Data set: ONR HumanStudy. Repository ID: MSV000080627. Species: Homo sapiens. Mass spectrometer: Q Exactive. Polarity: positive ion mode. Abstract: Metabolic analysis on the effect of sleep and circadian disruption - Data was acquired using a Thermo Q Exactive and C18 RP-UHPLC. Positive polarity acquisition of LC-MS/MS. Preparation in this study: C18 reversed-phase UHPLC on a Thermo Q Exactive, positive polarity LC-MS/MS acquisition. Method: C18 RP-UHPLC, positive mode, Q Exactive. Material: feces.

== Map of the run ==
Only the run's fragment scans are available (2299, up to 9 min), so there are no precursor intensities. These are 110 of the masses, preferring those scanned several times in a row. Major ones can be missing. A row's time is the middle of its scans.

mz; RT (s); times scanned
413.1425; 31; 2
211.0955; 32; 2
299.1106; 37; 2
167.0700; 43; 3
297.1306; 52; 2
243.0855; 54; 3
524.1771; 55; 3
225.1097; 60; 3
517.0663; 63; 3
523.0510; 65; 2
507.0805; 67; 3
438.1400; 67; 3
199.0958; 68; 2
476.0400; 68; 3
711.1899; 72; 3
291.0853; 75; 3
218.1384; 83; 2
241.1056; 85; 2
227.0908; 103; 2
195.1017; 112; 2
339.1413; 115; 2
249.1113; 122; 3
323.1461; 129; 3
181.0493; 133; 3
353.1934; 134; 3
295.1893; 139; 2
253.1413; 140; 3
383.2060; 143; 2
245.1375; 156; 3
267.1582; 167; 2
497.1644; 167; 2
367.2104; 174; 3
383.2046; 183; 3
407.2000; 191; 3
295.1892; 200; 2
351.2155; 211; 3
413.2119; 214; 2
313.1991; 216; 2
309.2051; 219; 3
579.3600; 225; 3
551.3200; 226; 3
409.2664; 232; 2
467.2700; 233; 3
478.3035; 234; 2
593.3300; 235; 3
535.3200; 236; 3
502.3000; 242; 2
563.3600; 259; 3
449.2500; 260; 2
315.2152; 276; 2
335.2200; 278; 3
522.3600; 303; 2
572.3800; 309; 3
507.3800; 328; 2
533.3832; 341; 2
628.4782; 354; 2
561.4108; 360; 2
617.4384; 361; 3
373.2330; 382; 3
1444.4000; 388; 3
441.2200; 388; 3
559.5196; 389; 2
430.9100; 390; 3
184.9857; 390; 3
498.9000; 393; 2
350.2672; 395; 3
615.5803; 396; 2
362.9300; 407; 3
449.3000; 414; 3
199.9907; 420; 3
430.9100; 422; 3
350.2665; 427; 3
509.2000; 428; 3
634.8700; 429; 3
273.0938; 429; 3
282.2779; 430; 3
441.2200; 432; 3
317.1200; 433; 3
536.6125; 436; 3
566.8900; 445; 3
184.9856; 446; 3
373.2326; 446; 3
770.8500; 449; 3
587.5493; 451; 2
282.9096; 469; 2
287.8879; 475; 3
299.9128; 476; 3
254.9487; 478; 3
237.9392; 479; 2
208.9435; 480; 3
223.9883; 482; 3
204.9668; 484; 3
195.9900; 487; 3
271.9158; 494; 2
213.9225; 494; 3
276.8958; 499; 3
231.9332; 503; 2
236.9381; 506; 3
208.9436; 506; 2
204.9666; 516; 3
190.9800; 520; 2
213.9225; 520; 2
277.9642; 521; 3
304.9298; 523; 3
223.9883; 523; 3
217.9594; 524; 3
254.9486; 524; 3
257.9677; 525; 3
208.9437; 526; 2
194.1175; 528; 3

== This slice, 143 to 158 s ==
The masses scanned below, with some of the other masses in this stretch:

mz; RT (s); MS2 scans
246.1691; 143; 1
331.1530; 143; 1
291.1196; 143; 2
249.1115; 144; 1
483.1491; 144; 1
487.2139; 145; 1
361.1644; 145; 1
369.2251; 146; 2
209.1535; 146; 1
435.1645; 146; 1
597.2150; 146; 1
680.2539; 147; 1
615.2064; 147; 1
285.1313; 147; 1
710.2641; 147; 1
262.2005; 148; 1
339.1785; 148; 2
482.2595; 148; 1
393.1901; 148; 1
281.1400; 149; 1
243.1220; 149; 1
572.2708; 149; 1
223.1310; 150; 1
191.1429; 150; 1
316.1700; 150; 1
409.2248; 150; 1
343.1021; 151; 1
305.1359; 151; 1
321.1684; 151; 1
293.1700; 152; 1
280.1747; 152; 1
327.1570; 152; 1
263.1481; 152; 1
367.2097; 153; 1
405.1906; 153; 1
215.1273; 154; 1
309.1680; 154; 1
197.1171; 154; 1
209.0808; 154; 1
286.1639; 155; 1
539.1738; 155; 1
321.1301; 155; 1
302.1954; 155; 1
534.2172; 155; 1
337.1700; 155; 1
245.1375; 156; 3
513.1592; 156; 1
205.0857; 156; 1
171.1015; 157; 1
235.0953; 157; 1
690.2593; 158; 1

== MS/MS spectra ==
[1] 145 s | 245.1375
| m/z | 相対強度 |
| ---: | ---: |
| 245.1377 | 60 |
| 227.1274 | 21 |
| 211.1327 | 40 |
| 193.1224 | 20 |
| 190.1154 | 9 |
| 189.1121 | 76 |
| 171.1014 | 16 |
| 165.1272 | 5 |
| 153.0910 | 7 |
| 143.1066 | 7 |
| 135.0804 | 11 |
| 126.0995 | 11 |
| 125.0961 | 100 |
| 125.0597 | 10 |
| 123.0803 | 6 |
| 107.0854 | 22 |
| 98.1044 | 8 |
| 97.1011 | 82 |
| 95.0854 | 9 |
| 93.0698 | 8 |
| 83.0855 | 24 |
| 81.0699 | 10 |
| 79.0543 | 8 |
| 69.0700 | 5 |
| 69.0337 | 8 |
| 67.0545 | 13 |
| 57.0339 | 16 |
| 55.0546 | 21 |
The ion is C12H21O5+.
Fragment ions: m/z 55.0546 C4H7+ (C8H14O5 lost) | m/z 57.0339 C3H5O+ (C9H16O4 lost) | m/z 67.0545 C5H7+ (C7H14O5 lost) | m/z 69.0337 C4H5O+ (C8H16O4 lost) | m/z 69.0700 C5H9+ (C7H12O5 lost) | m/z 79.0543 C6H7+ (C6H14O5 lost) | m/z 81.0699 C6H9+ (C6H12O5 lost) | m/z 83.0855 C6H11+ (C6H10O5 lost) | m/z 93.0698 C7H9+ (C5H12O5 lost) | m/z 95.0854 C7H11+ (C5H10O5 lost) | m/z 97.1011 C7H13+ (C5H8O5 lost) | m/z 107.0854 C8H11+ (C4H10O5 lost) | m/z 125.0597 C7H9O2+ (C5H12O3 lost) | m/z 143.1066 C8H15O2+ (C4H6O3 lost) | m/z 165.1272 C11H17O+ (CH4O4 lost) | m/z 171.1014 C9H15O3+ (C3H6O2 lost) | m/z 189.1121 C9H17O4+ (C3H4O lost) | m/z 227.1274 C12H19O4+ (H2O lost) | m/z 245.1377 C12H21O5+ precursor

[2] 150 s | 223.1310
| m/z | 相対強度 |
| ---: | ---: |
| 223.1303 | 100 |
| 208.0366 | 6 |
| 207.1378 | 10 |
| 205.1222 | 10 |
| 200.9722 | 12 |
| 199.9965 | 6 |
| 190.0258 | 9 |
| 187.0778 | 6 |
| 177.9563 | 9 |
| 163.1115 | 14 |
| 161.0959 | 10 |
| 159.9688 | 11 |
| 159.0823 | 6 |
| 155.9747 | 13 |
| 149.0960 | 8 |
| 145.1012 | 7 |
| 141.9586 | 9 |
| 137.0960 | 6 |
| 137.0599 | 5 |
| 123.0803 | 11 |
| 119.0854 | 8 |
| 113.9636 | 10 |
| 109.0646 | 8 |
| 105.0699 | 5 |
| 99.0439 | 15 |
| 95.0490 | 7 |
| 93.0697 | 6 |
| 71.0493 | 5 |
Likely inorganic or metal-containing ion. This scan alone may not settle the call.

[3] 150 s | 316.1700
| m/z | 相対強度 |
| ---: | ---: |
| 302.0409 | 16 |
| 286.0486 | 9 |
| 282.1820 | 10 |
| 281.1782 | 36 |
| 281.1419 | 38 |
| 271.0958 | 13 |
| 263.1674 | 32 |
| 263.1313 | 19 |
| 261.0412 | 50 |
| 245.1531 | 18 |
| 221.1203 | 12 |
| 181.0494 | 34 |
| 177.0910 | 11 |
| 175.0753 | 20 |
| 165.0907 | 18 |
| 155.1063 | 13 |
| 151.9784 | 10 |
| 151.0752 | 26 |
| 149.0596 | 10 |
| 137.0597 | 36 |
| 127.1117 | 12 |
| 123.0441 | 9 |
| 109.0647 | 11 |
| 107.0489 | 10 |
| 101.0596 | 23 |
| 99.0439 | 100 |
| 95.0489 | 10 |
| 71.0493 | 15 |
Reads as calcium adduct ion (CaC18H28O2+).

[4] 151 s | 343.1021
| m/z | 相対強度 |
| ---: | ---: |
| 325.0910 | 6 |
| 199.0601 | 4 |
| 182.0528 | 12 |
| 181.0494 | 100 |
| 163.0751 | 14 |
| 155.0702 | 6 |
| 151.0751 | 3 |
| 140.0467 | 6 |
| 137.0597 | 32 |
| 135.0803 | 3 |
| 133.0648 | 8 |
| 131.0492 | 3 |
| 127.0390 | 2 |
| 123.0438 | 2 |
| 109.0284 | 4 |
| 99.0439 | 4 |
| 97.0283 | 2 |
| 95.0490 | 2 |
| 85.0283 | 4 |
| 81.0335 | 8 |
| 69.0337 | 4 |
The ion is C15H19O9+.
Fragment ions: m/z 81.0335 C5H5O+ | m/z 85.0283 C4H5O2+ | m/z 99.0439 C5H7O2+ | m/z 109.0284 C6H5O2+ | m/z 133.0648 C9H9O+ | m/z 137.0597 C8H9O2+ | m/z 155.0702 C8H11O3+ (C7H8O6 lost) | m/z 163.0751 C10H11O2+ (C5H8O7 lost) | m/z 181.0494 C9H9O4+ (C6H10O5 lost) | m/z 325.0910 C15H17O8+ (H2O lost)

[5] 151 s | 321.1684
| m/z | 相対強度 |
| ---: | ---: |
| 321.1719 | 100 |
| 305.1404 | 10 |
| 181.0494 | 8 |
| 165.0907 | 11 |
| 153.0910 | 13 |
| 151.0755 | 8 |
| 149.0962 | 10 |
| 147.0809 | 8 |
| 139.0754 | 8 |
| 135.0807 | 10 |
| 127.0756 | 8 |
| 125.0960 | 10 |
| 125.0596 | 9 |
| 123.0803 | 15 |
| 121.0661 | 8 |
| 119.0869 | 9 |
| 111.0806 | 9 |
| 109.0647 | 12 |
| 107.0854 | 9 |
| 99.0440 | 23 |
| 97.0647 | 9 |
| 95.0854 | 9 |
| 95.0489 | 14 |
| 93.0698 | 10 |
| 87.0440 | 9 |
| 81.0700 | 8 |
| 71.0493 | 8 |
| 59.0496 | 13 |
Tentative formulas, best first: C18H25O5+, score 0.71. If right, neutral C18H24O5, [M+H]+. Assuming C18H25O5+: fragments: 305.1404 C17H21O5+, 181.0494 C9H9O4+, 165.0907 C10H13O2+, 151.0755 C9H11O2+, 147.0809 C10H11O+, 139.0754 C8H11O2+, 127.0756 C7H11O2+, 125.0596 C7H9O2+, 111.0806 C7H11O+, 109.0647 C7H9O+, 107.0854 C8H11+, 99.0440 C5H7O2+, 97.0647 C6H9O+, 95.0854 C7H11+, 95.0489 C6H7O+, 93.0698 C7H9+, 87.0440 C4H7O2+, 81.0700 C6H9+, 71.0493 C4H7O+, 59.0496 C3H7O+. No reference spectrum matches.

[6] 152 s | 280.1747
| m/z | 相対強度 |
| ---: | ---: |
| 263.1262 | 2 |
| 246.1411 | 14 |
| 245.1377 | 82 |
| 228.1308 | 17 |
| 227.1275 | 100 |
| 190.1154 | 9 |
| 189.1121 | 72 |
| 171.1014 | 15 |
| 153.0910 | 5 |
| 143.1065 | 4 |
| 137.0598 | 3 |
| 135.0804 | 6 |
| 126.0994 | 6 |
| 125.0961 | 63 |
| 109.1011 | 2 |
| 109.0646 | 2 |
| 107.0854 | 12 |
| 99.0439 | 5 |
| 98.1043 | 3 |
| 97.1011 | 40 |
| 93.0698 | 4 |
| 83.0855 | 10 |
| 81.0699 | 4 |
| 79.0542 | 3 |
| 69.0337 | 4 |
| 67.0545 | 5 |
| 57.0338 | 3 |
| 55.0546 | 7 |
Ion C12H26NO6+, likely [M+NH4]+ of C12H22O6; structure open.
Fragment ions: m/z 55.0546 C4H7+ | m/z 67.0545 C5H7+ | m/z 83.0855 C6H11+ (C6H15NO6 lost) | m/z 97.1011 C7H13+ (C5H13NO6 lost) | m/z 99.0439 C5H7O2+ | m/z 107.0854 C8H11+ | m/z 143.1065 C8H15O2+ (C4H11NO4 lost) | m/z 171.1014 C9H15O3+ | m/z 189.1121 C9H17O4+ (C3H9NO2 lost) | m/z 227.1275 C12H19O4+ (2 H2O + NH3 lost) | m/z 245.1377 C12H21O5+ (H2O + NH3 lost)

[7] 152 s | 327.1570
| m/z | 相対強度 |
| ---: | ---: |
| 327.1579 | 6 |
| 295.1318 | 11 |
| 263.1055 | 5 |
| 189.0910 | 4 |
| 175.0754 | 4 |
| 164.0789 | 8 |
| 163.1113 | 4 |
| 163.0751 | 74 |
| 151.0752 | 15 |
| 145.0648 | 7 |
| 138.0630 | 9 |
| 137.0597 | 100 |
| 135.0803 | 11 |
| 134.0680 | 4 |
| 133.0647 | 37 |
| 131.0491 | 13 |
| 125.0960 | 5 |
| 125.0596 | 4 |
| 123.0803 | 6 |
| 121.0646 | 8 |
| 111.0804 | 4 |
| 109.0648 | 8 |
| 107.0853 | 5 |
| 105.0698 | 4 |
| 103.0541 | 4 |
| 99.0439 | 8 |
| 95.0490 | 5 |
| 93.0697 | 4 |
The ion is C20H23O4+.
Fragment ions: m/z 93.0697 C7H9+ | m/z 95.0490 C6H7O+ | m/z 99.0439 C5H7O2+ | m/z 103.0541 C8H7+ | m/z 105.0698 C8H9+ | m/z 107.0853 C8H11+ | m/z 109.0648 C7H9O+ | m/z 121.0646 C8H9O+ | m/z 125.0596 C7H9O2+ | m/z 131.0491 C9H7O+ (C11H16O3 lost) | m/z 133.0647 C9H9O+ (C11H14O3 lost) | m/z 137.0597 C8H9O2+ (C12H14O2 lost) | m/z 145.0648 C10H9O+ (C10H14O3 lost) | m/z 151.0752 C9H11O2+ (C11H12O2 lost) | m/z 163.0751 C10H11O2+ (C10H12O2 lost) | m/z 163.1113 C11H15O+ (C9H8O3 lost) | m/z 263.1055 C18H15O2+ | m/z 295.1318 C19H19O3+ (CH4O lost) | m/z 327.1579 C20H23O4+ precursor

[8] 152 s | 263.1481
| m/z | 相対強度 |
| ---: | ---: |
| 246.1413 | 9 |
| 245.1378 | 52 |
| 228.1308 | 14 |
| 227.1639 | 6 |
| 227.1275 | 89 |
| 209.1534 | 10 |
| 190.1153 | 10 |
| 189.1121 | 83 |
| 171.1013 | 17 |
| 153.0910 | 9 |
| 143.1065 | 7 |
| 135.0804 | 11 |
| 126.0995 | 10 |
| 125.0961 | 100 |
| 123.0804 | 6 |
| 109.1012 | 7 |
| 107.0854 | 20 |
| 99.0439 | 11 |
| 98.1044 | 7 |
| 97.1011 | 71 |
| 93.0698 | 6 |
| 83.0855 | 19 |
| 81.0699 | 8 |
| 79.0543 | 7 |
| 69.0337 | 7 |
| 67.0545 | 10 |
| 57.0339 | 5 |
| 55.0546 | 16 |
Appears at about the same time as scan 6, and the two masses fit one molecule, C12H22O6, as [M+NH4]+ there and [M+H]+ here. C12H22O6, [M+H]+: MG 9:1;O2 or an isomer (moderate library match). The places of the oxygens and of any double bond are not determined.
Fragment ions: m/z 55.0546 C4H7+ | m/z 57.0339 C3H5O+ | m/z 67.0545 C5H7+ (C7H16O6 lost) | m/z 69.0337 C4H5O+ (C8H18O5 lost) | m/z 79.0543 C6H7+ | m/z 81.0699 C6H9+ (C6H14O6 lost) | m/z 83.0855 C6H11+ (C6H12O6 lost) | m/z 93.0698 C7H9+ | m/z 97.1011 C7H13+ (C5H10O6 lost) | m/z 107.0854 C8H11+ | m/z 109.1012 C8H13+ (C4H10O6 lost) | m/z 143.1065 C8H15O2+ (C4H8O4 lost) | m/z 171.1013 C9H15O3+ (C3H8O3 lost) | m/z 189.1121 C9H17O4+ (C3H6O2 lost) | m/z 227.1275 C12H19O4+ (2 H2O lost) | m/z 245.1378 C12H21O5+ (H2O lost)

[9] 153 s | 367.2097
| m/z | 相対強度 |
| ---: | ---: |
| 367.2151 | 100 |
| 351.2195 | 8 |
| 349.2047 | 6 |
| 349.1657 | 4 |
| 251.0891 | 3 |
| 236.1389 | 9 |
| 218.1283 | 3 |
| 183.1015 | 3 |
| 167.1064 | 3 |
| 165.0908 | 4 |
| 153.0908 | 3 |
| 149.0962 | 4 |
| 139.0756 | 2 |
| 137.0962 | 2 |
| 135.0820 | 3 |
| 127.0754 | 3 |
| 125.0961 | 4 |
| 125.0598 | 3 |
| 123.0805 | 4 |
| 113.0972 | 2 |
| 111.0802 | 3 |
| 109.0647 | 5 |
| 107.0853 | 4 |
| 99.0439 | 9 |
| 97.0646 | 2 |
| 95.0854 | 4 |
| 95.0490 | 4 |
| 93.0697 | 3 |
Fragments with one fitting formula: 113.0972 C7H13O+, 107.0853 C8H11+, 95.0854 C7H11+, 93.0697 C7H9+. No confident formula. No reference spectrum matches.

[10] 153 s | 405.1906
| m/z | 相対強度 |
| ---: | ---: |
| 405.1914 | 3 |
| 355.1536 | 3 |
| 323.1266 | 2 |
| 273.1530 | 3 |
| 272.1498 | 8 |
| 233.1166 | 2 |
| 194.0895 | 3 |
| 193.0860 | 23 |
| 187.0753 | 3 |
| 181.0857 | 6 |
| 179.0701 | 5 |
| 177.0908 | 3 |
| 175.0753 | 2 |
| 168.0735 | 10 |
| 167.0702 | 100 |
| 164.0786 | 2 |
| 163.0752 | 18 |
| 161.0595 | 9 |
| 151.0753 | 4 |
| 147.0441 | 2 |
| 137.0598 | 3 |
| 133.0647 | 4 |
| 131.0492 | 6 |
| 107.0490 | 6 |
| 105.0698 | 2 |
The ion is C22H29O7+.
Fragment ions: m/z 107.0490 C7H7O+ | m/z 131.0492 C9H7O+ | m/z 133.0647 C9H9O+ | m/z 151.0753 C9H11O2+ | m/z 161.0595 C10H9O2+ | m/z 163.0752 C10H11O2+ | m/z 167.0702 C9H11O3+ | m/z 179.0701 C10H11O3+ | m/z 181.0857 C10H13O3+ | m/z 193.0860 C11H13O3+ | m/z 405.1914 C22H29O7+ precursor

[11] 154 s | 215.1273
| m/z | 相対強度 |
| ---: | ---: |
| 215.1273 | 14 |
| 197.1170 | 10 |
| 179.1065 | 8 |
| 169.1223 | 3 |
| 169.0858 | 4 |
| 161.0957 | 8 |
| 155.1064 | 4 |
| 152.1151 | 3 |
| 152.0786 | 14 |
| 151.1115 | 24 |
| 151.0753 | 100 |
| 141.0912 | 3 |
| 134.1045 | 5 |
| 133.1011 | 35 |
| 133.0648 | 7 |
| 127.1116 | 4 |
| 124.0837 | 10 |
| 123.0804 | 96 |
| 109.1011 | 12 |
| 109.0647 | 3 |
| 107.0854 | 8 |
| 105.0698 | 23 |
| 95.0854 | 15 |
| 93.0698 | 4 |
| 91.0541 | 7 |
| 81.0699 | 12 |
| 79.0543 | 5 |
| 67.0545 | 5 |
Ion C11H19O4+, likely [M+H]+ of C11H18O4; structure open.
Fragment ions: m/z 67.0545 C5H7+ (C6H12O4 lost) | m/z 79.0543 C6H7+ (C5H12O4 lost) | m/z 81.0699 C6H9+ (C5H10O4 lost) | m/z 91.0541 C7H7+ | m/z 95.0854 C7H11+ (C4H8O4 lost) | m/z 105.0698 C8H9+ | m/z 107.0854 C8H11+ (C3H8O4 lost) | m/z 109.1011 C8H13+ (C3H6O4 lost) | m/z 127.1116 C8H15O+ (C3H4O3 lost) | m/z 133.0648 C9H9O+ | m/z 151.0753 C9H11O2+ | m/z 151.1115 C10H15O+ (CH2O2 + H2O lost) | m/z 155.1064 C9H15O2+ (C2H4O2 lost) | m/z 161.0957 C11H13O+ (3 H2O lost) | m/z 169.0858 C9H13O3+ (C2H6O lost) | m/z 179.1065 C11H15O2+ (2 H2O lost) | m/z 197.1170 C11H17O3+ (H2O lost) | m/z 215.1273 C11H19O4+ precursor

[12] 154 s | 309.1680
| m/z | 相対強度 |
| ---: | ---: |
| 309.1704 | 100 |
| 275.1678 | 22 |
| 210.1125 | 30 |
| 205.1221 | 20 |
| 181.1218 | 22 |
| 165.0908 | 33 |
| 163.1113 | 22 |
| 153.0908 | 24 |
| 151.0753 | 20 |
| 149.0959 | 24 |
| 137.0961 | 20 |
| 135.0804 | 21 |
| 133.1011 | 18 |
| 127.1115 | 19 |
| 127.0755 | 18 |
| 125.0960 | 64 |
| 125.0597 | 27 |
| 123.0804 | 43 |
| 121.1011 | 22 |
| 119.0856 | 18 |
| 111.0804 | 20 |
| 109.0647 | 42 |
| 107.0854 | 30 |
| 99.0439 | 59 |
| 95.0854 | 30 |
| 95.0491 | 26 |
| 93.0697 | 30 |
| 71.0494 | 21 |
Precursor loses C6H10O4 to 163.1113. Fragments with one fitting formula: 119.0856 C9H11+, 107.0854 C8H11+, 95.0854 C7H11+, 93.0697 C7H9+. Tentative formulas, best first: C17H25O5+, score 0.16. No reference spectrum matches.

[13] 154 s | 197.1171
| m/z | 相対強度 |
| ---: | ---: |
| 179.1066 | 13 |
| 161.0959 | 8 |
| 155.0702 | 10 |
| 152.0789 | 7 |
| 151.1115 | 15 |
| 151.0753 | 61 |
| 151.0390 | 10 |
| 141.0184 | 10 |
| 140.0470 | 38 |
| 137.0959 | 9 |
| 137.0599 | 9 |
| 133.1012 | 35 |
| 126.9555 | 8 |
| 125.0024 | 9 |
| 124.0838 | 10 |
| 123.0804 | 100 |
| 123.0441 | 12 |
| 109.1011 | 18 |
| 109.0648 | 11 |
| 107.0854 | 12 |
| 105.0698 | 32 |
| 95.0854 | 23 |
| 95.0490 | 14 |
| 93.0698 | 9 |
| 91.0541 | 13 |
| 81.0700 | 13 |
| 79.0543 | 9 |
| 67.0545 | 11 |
Appears at about the same time as scan 11, and together they fit one molecule, C11H18O4, as [M+H]+ there and [M+H-H2O]+ here. So this ion is probably C11H17O3+.
Fragment ions: m/z 67.0545 C5H7+ (C6H10O3 lost) | m/z 79.0543 C6H7+ (C5H10O3 lost) | m/z 81.0700 C6H9+ (C5H8O3 lost) | m/z 91.0541 C7H7+ (C4H10O3 lost) | m/z 93.0698 C7H9+ (C4H8O3 lost) | m/z 95.0490 C6H7O+ (C5H10O2 lost) | m/z 95.0854 C7H11+ (C4H6O3 lost) | m/z 105.0698 C8H9+ (C3H8O3 lost) | m/z 107.0854 C8H11+ (C3H6O3 lost) | m/z 109.0648 C7H9O+ (C4H8O2 lost) | m/z 109.1011 C8H13+ (C3H4O3 lost) | m/z 123.0441 C7H7O2+ (C4H10O lost) | m/z 137.0599 C8H9O2+ (C3H8O lost) | m/z 137.0959 C9H13O+ (C2H4O2 lost) | m/z 140.0470 C7H8O3+• | m/z 151.0753 C9H11O2+ (C2H6O lost) | m/z 151.1115 C10H15O+ (CH2O2 lost) | m/z 155.0702 C8H11O3+ (C3H6 lost) | m/z 161.0959 C11H13O+ (2 H2O lost) | m/z 179.1066 C11H15O2+ (H2O lost)

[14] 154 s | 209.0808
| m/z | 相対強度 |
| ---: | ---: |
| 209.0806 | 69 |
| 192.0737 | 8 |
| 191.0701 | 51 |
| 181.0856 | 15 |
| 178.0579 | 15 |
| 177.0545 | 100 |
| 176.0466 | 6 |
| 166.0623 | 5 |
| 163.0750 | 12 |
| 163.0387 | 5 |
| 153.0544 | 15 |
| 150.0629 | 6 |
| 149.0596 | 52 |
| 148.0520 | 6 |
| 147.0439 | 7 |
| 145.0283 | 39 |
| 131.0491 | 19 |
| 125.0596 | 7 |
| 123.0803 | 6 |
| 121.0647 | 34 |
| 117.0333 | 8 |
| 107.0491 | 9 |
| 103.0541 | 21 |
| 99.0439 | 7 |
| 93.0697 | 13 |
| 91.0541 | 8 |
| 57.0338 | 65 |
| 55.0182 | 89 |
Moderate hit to Sinapaldehyde, COc1cc(C=CC=O)cc(OC)c1O; C11H12O4 as [M+H]+. The formula is firmer than the structure.
Fragment ions: m/z 55.0182 C3H3O+ (C8H10O3 lost) | m/z 91.0541 C7H7+ (C4H6O4 lost) | m/z 93.0697 C7H9+ (C4H4O4 lost) | m/z 103.0541 C8H7+ (C3H6O4 lost) | m/z 107.0491 C7H7O+ (C4H6O3 lost) | m/z 117.0333 C8H5O+ (C3H8O3 lost) | m/z 121.0647 C8H9O+ (C3H4O3 lost) | m/z 131.0491 C9H7O+ (C2H6O3 lost) | m/z 145.0283 C9H5O2+ | m/z 147.0439 C9H7O2+ (C2H6O2 lost) | m/z 149.0596 C9H9O2+ (C2H4O2 lost) | m/z 153.0544 C8H9O3+ (C3H4O lost) | m/z 177.0545 C10H9O3+ (CH4O lost) | m/z 191.0701 C11H11O3+ (H2O lost) | m/z 209.0806 C11H13O4+ precursor

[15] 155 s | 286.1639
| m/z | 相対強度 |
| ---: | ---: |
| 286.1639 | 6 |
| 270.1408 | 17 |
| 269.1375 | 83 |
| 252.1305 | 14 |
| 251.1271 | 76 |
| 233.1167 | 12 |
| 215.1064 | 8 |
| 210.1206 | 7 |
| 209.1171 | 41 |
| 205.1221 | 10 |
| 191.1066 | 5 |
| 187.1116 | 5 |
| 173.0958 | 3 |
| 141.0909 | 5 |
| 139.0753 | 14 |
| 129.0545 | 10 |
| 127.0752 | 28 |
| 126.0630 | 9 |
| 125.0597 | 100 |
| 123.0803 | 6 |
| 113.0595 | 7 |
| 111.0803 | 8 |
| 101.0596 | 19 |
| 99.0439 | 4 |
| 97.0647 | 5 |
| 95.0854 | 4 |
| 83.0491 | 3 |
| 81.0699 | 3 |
Ion C14H24NO5+, likely [M+NH4]+ of C14H20O5; structure open.
Fragment ions: m/z 97.0647 C6H9O+ (C8H15NO4 lost) | m/z 101.0596 C5H9O2+ (C9H15NO3 lost) | m/z 111.0803 C7H11O+ (C7H13NO4 lost) | m/z 113.0595 C6H9O2+ (C8H15NO3 lost) | m/z 125.0597 C7H9O2+ (C7H15NO3 lost) | m/z 127.0752 C7H11O2+ (C7H13NO3 lost) | m/z 129.0545 C6H9O3+ (C8H15NO2 lost) | m/z 139.0753 C8H11O2+ (C6H13NO3 lost) | m/z 141.0909 C8H13O2+ (C6H11NO3 lost) | m/z 187.1116 C13H15O+ | m/z 191.1066 C12H15O2+ | m/z 205.1221 C13H17O2+ | m/z 209.1171 C12H17O3+ (C2H7NO2 lost) | m/z 215.1064 C14H15O2+ | m/z 233.1167 C14H17O3+ (2 H2O + NH3 lost) | m/z 251.1271 C14H19O4+ (H2O + NH3 lost) | m/z 269.1375 C14H21O5+ (NH3 lost) | m/z 286.1639 C14H24NO5+ precursor
Candidates for C14H20O5 [M+NH4]+, with the chance of each: CC1(C2CCC(C3(C)CCC(=O)O3)O2)CCC(=O)O1 (47%) | something else (53%)

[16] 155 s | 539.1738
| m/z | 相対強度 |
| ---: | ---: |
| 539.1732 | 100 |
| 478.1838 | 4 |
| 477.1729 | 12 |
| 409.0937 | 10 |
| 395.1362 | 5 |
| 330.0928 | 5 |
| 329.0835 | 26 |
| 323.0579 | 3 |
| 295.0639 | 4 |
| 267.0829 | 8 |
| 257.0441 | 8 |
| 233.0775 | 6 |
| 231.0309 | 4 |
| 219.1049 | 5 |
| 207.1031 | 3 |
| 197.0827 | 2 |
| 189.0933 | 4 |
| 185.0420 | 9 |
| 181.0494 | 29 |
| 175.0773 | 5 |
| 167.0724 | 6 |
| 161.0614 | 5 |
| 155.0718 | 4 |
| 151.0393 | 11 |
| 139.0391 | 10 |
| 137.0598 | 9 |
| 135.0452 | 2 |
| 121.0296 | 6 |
Tentatively COc1cc(C=CCO)cc(OC)c1OC1OC(COC(=O)CC(C)(O)CC(=O)O)C(O)C(O)C1O or a related isomer (C23H32O13, [M+Na]+). This scan alone may not settle the call.
Fragment ions: m/z 135.0452 C8H7O2+ | m/z 137.0598 C8H9O2+ | m/z 139.0391 C7H7O3+ | m/z 151.0393 C8H7O3+ | m/z 181.0494 C9H9O4+ | m/z 185.0420 C6H10NaO5+ | m/z 233.0775 C11H14NaO4+ | m/z 257.0441 C14H9O5+ | m/z 267.0829 C11H16NaO6+ | m/z 323.0579 C9H16NaO11+ | m/z 329.0835 C12H18NaO9+ | m/z 395.1362 C19H23O9+ (C4H9NaO4 lost) | m/z 409.0937 C13H22NaO13+ (C10H10 lost) | m/z 477.1729 C22H30NaO10+ (CH2O3 lost) | m/z 478.1838 C22H31NaO10+• | m/z 539.1732 C23H32NaO13+ precursor
Candidates for C23H32O13 [M+Na]+, with the chance of each: COc1cc(C=CCO)cc(OC)c1OC1OC(COC(=O)CC(C)(O)CC(=O)O)C(O)C(O)C1O (26%) | something else (74%)

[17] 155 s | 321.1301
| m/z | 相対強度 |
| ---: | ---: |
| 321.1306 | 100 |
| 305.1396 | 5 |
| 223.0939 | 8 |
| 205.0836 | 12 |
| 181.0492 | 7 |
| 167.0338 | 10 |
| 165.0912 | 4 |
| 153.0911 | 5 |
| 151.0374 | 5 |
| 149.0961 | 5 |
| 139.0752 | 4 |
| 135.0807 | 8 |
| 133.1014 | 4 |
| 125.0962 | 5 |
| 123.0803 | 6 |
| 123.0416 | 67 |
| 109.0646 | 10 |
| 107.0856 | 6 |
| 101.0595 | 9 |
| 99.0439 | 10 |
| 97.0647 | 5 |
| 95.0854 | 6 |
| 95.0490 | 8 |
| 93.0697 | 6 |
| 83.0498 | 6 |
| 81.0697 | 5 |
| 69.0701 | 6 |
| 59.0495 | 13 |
Best ion formula, uncertain: C15H22NaO6+. This ion alone may not settle the call.
Fragment ions: m/z 59.0495 C3H7O+ | m/z 69.0701 C5H9+ | m/z 81.0697 C6H9+ | m/z 83.0498 C5H7O+ | m/z 93.0697 C7H9+ | m/z 95.0490 C6H7O+ | m/z 95.0854 C7H11+ | m/z 97.0647 C6H9O+ | m/z 99.0439 C5H7O2+ | m/z 101.0595 C5H9O2+ | m/z 107.0856 C8H11+ | m/z 109.0646 C7H9O+ | m/z 123.0416 C5H8NaO2+ (C10H14O4 lost) | m/z 139.0752 C8H11O2+ (C7H11NaO4 lost) | m/z 151.0374 C6H8NaO3+ (C9H14O3 lost) | m/z 165.0912 C10H13O2+ (C5H9NaO4 lost) | m/z 167.0338 C8H7O4+ (C7H15NaO2 lost) | m/z 181.0492 C9H9O4+ (C6H13NaO2 lost) | m/z 205.0836 C10H14NaO3+ (C5H8O3 lost) | m/z 223.0939 C10H16NaO4+ (C5H6O2 lost) | m/z 321.1306 C15H22NaO6+ precursor

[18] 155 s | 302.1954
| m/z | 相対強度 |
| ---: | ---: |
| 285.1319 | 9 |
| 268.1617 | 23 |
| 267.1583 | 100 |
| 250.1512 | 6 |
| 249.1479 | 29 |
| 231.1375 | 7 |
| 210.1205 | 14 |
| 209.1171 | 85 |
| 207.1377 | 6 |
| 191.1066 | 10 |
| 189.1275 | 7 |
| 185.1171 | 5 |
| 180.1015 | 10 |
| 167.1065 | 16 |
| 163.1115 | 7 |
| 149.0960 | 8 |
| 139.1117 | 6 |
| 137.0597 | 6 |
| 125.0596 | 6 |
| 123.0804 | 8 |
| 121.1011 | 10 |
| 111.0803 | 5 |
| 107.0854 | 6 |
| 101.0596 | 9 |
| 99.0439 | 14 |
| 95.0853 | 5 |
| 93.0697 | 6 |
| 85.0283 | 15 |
Ion C15H28NO5+, likely [M+NH4]+ of C15H24O5; structure open.
Fragment ions: m/z 85.0283 C4H5O2+ | m/z 93.0697 C7H9+ | m/z 95.0853 C7H11+ | m/z 99.0439 C5H7O2+ | m/z 101.0596 C5H9O2+ | m/z 107.0854 C8H11+ (C7H17NO5 lost) | m/z 111.0803 C7H11O+ (C8H17NO4 lost) | m/z 125.0596 C7H9O2+ (C8H19NO3 lost) | m/z 137.0597 C8H9O2+ | m/z 139.1117 C9H15O+ (C6H13NO4 lost) | m/z 163.1115 C11H15O+ | m/z 167.1065 C10H15O2+ (C5H13NO3 lost) | m/z 185.1171 C10H17O3+ (C5H11NO2 lost) | m/z 189.1275 C13H17O+ | m/z 191.1066 C12H15O2+ | m/z 207.1377 C13H19O2+ | m/z 209.1171 C12H17O3+ | m/z 231.1375 C15H19O2+ | m/z 249.1479 C15H21O3+ (2 H2O + NH3 lost) | m/z 267.1583 C15H23O4+ (H2O + NH3 lost)

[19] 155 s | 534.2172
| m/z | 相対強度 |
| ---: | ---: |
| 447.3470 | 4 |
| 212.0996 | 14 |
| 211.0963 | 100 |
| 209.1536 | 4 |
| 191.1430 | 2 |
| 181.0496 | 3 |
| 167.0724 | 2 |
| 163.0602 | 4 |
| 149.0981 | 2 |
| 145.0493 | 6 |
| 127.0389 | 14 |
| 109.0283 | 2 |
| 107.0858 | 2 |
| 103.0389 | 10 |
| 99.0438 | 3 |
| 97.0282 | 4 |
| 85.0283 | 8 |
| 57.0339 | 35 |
Appears at about the same time as scan 16, and together they fit one molecule, C23H32O13, as [M+Na]+ there and [M+NH4]+ here. That would make the ion C23H36NO13+.
Fragment ions: m/z 57.0339 C3H5O+ | m/z 85.0283 C4H5O2+ | m/z 103.0389 C4H7O3+ | m/z 127.0389 C6H7O3+ | m/z 145.0493 C6H9O4+ | m/z 209.1536 C13H21O2+ | m/z 211.0963 C11H15O4+

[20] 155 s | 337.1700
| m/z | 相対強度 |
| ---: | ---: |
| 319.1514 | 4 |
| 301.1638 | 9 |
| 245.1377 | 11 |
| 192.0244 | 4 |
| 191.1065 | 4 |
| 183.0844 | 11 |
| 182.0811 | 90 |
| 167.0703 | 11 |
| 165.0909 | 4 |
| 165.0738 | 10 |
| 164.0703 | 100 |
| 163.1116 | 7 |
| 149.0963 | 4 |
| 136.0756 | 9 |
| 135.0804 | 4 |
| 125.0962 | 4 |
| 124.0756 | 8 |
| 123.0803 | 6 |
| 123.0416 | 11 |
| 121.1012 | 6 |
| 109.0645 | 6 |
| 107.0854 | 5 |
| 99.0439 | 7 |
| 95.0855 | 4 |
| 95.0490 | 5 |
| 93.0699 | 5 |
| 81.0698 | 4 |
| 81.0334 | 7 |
Fragments with one fitting formula: 107.0854 C8H11+. No confident formula. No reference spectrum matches.

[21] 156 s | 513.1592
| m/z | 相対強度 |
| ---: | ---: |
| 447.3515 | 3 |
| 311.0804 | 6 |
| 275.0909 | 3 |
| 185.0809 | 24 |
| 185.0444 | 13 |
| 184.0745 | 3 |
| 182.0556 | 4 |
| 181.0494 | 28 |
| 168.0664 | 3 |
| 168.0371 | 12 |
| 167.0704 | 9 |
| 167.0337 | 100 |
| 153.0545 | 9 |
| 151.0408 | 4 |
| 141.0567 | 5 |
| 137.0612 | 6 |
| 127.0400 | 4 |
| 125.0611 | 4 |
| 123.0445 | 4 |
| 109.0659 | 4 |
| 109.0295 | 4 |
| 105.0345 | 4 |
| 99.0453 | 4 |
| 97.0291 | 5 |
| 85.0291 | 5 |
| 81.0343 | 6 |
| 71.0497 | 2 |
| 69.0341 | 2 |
Ion C23H29O13+, likely [M+H]+ of C23H28O13; structure open.
Fragment ions: m/z 81.0343 C5H5O+ | m/z 85.0291 C4H5O2+ | m/z 97.0291 C5H5O2+ | m/z 109.0659 C7H9O+ | m/z 153.0545 C8H9O3+ | m/z 167.0337 C8H7O4+ | m/z 167.0704 C9H11O3+ | m/z 181.0494 C9H9O4+ | m/z 185.0444 C8H9O5+ | m/z 185.0809 C9H13O4+

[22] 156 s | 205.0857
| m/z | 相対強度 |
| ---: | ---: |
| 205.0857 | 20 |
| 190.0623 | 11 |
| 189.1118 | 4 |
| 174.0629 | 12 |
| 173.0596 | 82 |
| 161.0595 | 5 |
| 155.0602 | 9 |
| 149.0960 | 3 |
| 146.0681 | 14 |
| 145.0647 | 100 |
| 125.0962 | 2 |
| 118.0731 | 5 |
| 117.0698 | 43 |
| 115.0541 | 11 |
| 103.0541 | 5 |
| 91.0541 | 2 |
Level 3: related to the [M+H-H2O]+ ion of Sinapyl alcohol, COc1cc(C=CCO)cc(OC)c1O, with +C (+12.0000 Da). Ion formula C12H13O3+. The link is tentative.
Fragment ions: m/z 91.0541 C7H7+ (C5H6O3 lost) | m/z 103.0541 C8H7+ (C4H6O3 lost) | m/z 115.0541 C9H7+ (C3H6O3 lost) | m/z 117.0698 C9H9+ (C3H4O3 lost) | m/z 145.0647 C10H9O+ (C2H4O2 lost) | m/z 161.0595 C10H9O2+ (C2H4O lost) | m/z 173.0596 C11H9O2+ (CH4O lost) | m/z 190.0623 C11H10O3+• | m/z 205.0857 C12H13O3+ precursor

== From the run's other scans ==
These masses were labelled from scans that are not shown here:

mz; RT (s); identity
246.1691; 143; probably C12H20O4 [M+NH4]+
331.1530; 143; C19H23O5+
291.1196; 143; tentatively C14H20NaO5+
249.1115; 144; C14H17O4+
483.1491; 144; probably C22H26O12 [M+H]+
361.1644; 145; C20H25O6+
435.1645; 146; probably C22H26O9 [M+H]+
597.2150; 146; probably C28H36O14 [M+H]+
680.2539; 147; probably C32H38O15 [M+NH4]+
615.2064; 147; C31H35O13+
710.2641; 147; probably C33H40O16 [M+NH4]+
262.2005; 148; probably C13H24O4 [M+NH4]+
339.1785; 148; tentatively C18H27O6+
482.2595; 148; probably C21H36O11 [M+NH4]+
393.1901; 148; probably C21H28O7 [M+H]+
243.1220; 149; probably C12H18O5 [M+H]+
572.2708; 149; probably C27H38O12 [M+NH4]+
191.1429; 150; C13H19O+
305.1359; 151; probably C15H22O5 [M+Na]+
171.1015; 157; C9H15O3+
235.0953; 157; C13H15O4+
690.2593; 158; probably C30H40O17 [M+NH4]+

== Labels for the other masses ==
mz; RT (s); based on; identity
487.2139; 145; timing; probably [M+Na]+ of the molecule that gives 482.2595 (C21H36O11)
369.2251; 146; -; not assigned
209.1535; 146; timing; probably [M+H-2H2O]+ of the molecule that gives 262.2005 (C13H24O4)
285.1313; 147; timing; probably [M+Na]+ of the molecule that gives 263.1481 (tentatively MG 9:1;O2 or an isomer)
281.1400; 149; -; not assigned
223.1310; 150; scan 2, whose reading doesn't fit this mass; not assigned
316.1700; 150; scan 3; probably a calcium adduct ion
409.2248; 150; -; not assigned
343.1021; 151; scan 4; C15H19O9+
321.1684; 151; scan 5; not assigned
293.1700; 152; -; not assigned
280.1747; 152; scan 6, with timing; probably [M+NH4]+ of the molecule that gives 263.1481 (tentatively MG 9:1;O2 or an isomer)
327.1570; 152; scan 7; C20H23O4+
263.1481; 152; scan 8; tentatively MG 9:1;O2 or an isomer, C12H22O6 [M+H]+
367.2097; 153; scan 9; not assigned
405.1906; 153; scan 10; C22H29O7+
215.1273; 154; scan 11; probably C11H18O4 [M+H]+
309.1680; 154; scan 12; not assigned
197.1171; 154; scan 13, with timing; probably [M+H-H2O]+ of the molecule that gives 215.1273 (C11H18O4)
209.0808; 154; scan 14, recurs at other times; tentatively Sinapaldehyde or an isomer, C11H12O4 [M+H]+ (perhaps background, or a peak's tail)
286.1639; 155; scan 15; probably C14H20O5 [M+NH4]+
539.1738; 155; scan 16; tentatively COc1cc(C=CCO)cc(OC)c1OC1OC(COC(=O)CC(C)(O)CC(=O)O)C(O)C(O)C1O or an isomer, C23H32O13 [M+Na]+
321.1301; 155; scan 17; tentatively C15H22NaO6+
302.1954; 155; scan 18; probably C15H24O5 [M+NH4]+
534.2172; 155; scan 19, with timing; probably [M+NH4]+ of the molecule that gives 539.1738 (C23H32O13)
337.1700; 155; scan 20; not assigned
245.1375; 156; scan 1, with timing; probably [M+H-H2O]+ of the molecule that gives 263.1481 (tentatively MG 9:1;O2 or an isomer)
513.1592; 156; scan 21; probably C23H28O13 [M+H]+
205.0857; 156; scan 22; C12H13O3+

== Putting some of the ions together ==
- At 148 s, 2 masses probably come from one molecule, C13H24O4: 262.2005 [M+NH4]+ and 209.1535 [M+H-2H2O]+.
- At 148 s, 2 masses probably come from one molecule, C21H36O11: 482.2595 [M+NH4]+ and 487.2139 [M+Na]+.
- At 152 s, 4 masses probably come from one molecule, tentatively MG 9:1;O2 or an isomer (C12H22O6): 263.1481 [M+H]+, 285.1313 [M+Na]+, 280.1747 [M+NH4]+ and 245.1375 [M+H-H2O]+.
- At 154 s, 2 masses probably come from one molecule, C11H18O4: 215.1273 [M+H]+ and 197.1171 [M+H-H2O]+.
- At 155 s, 2 masses probably come from one molecule, tentatively COc1cc(C=CCO)cc(OC)c1OC1OC(COC(=O)CC(C)(O)CC(=O)O)C(O)C(O)C1O or an isomer (C23H32O13): 539.1738 [M+Na]+ and 534.2172 [M+NH4]+.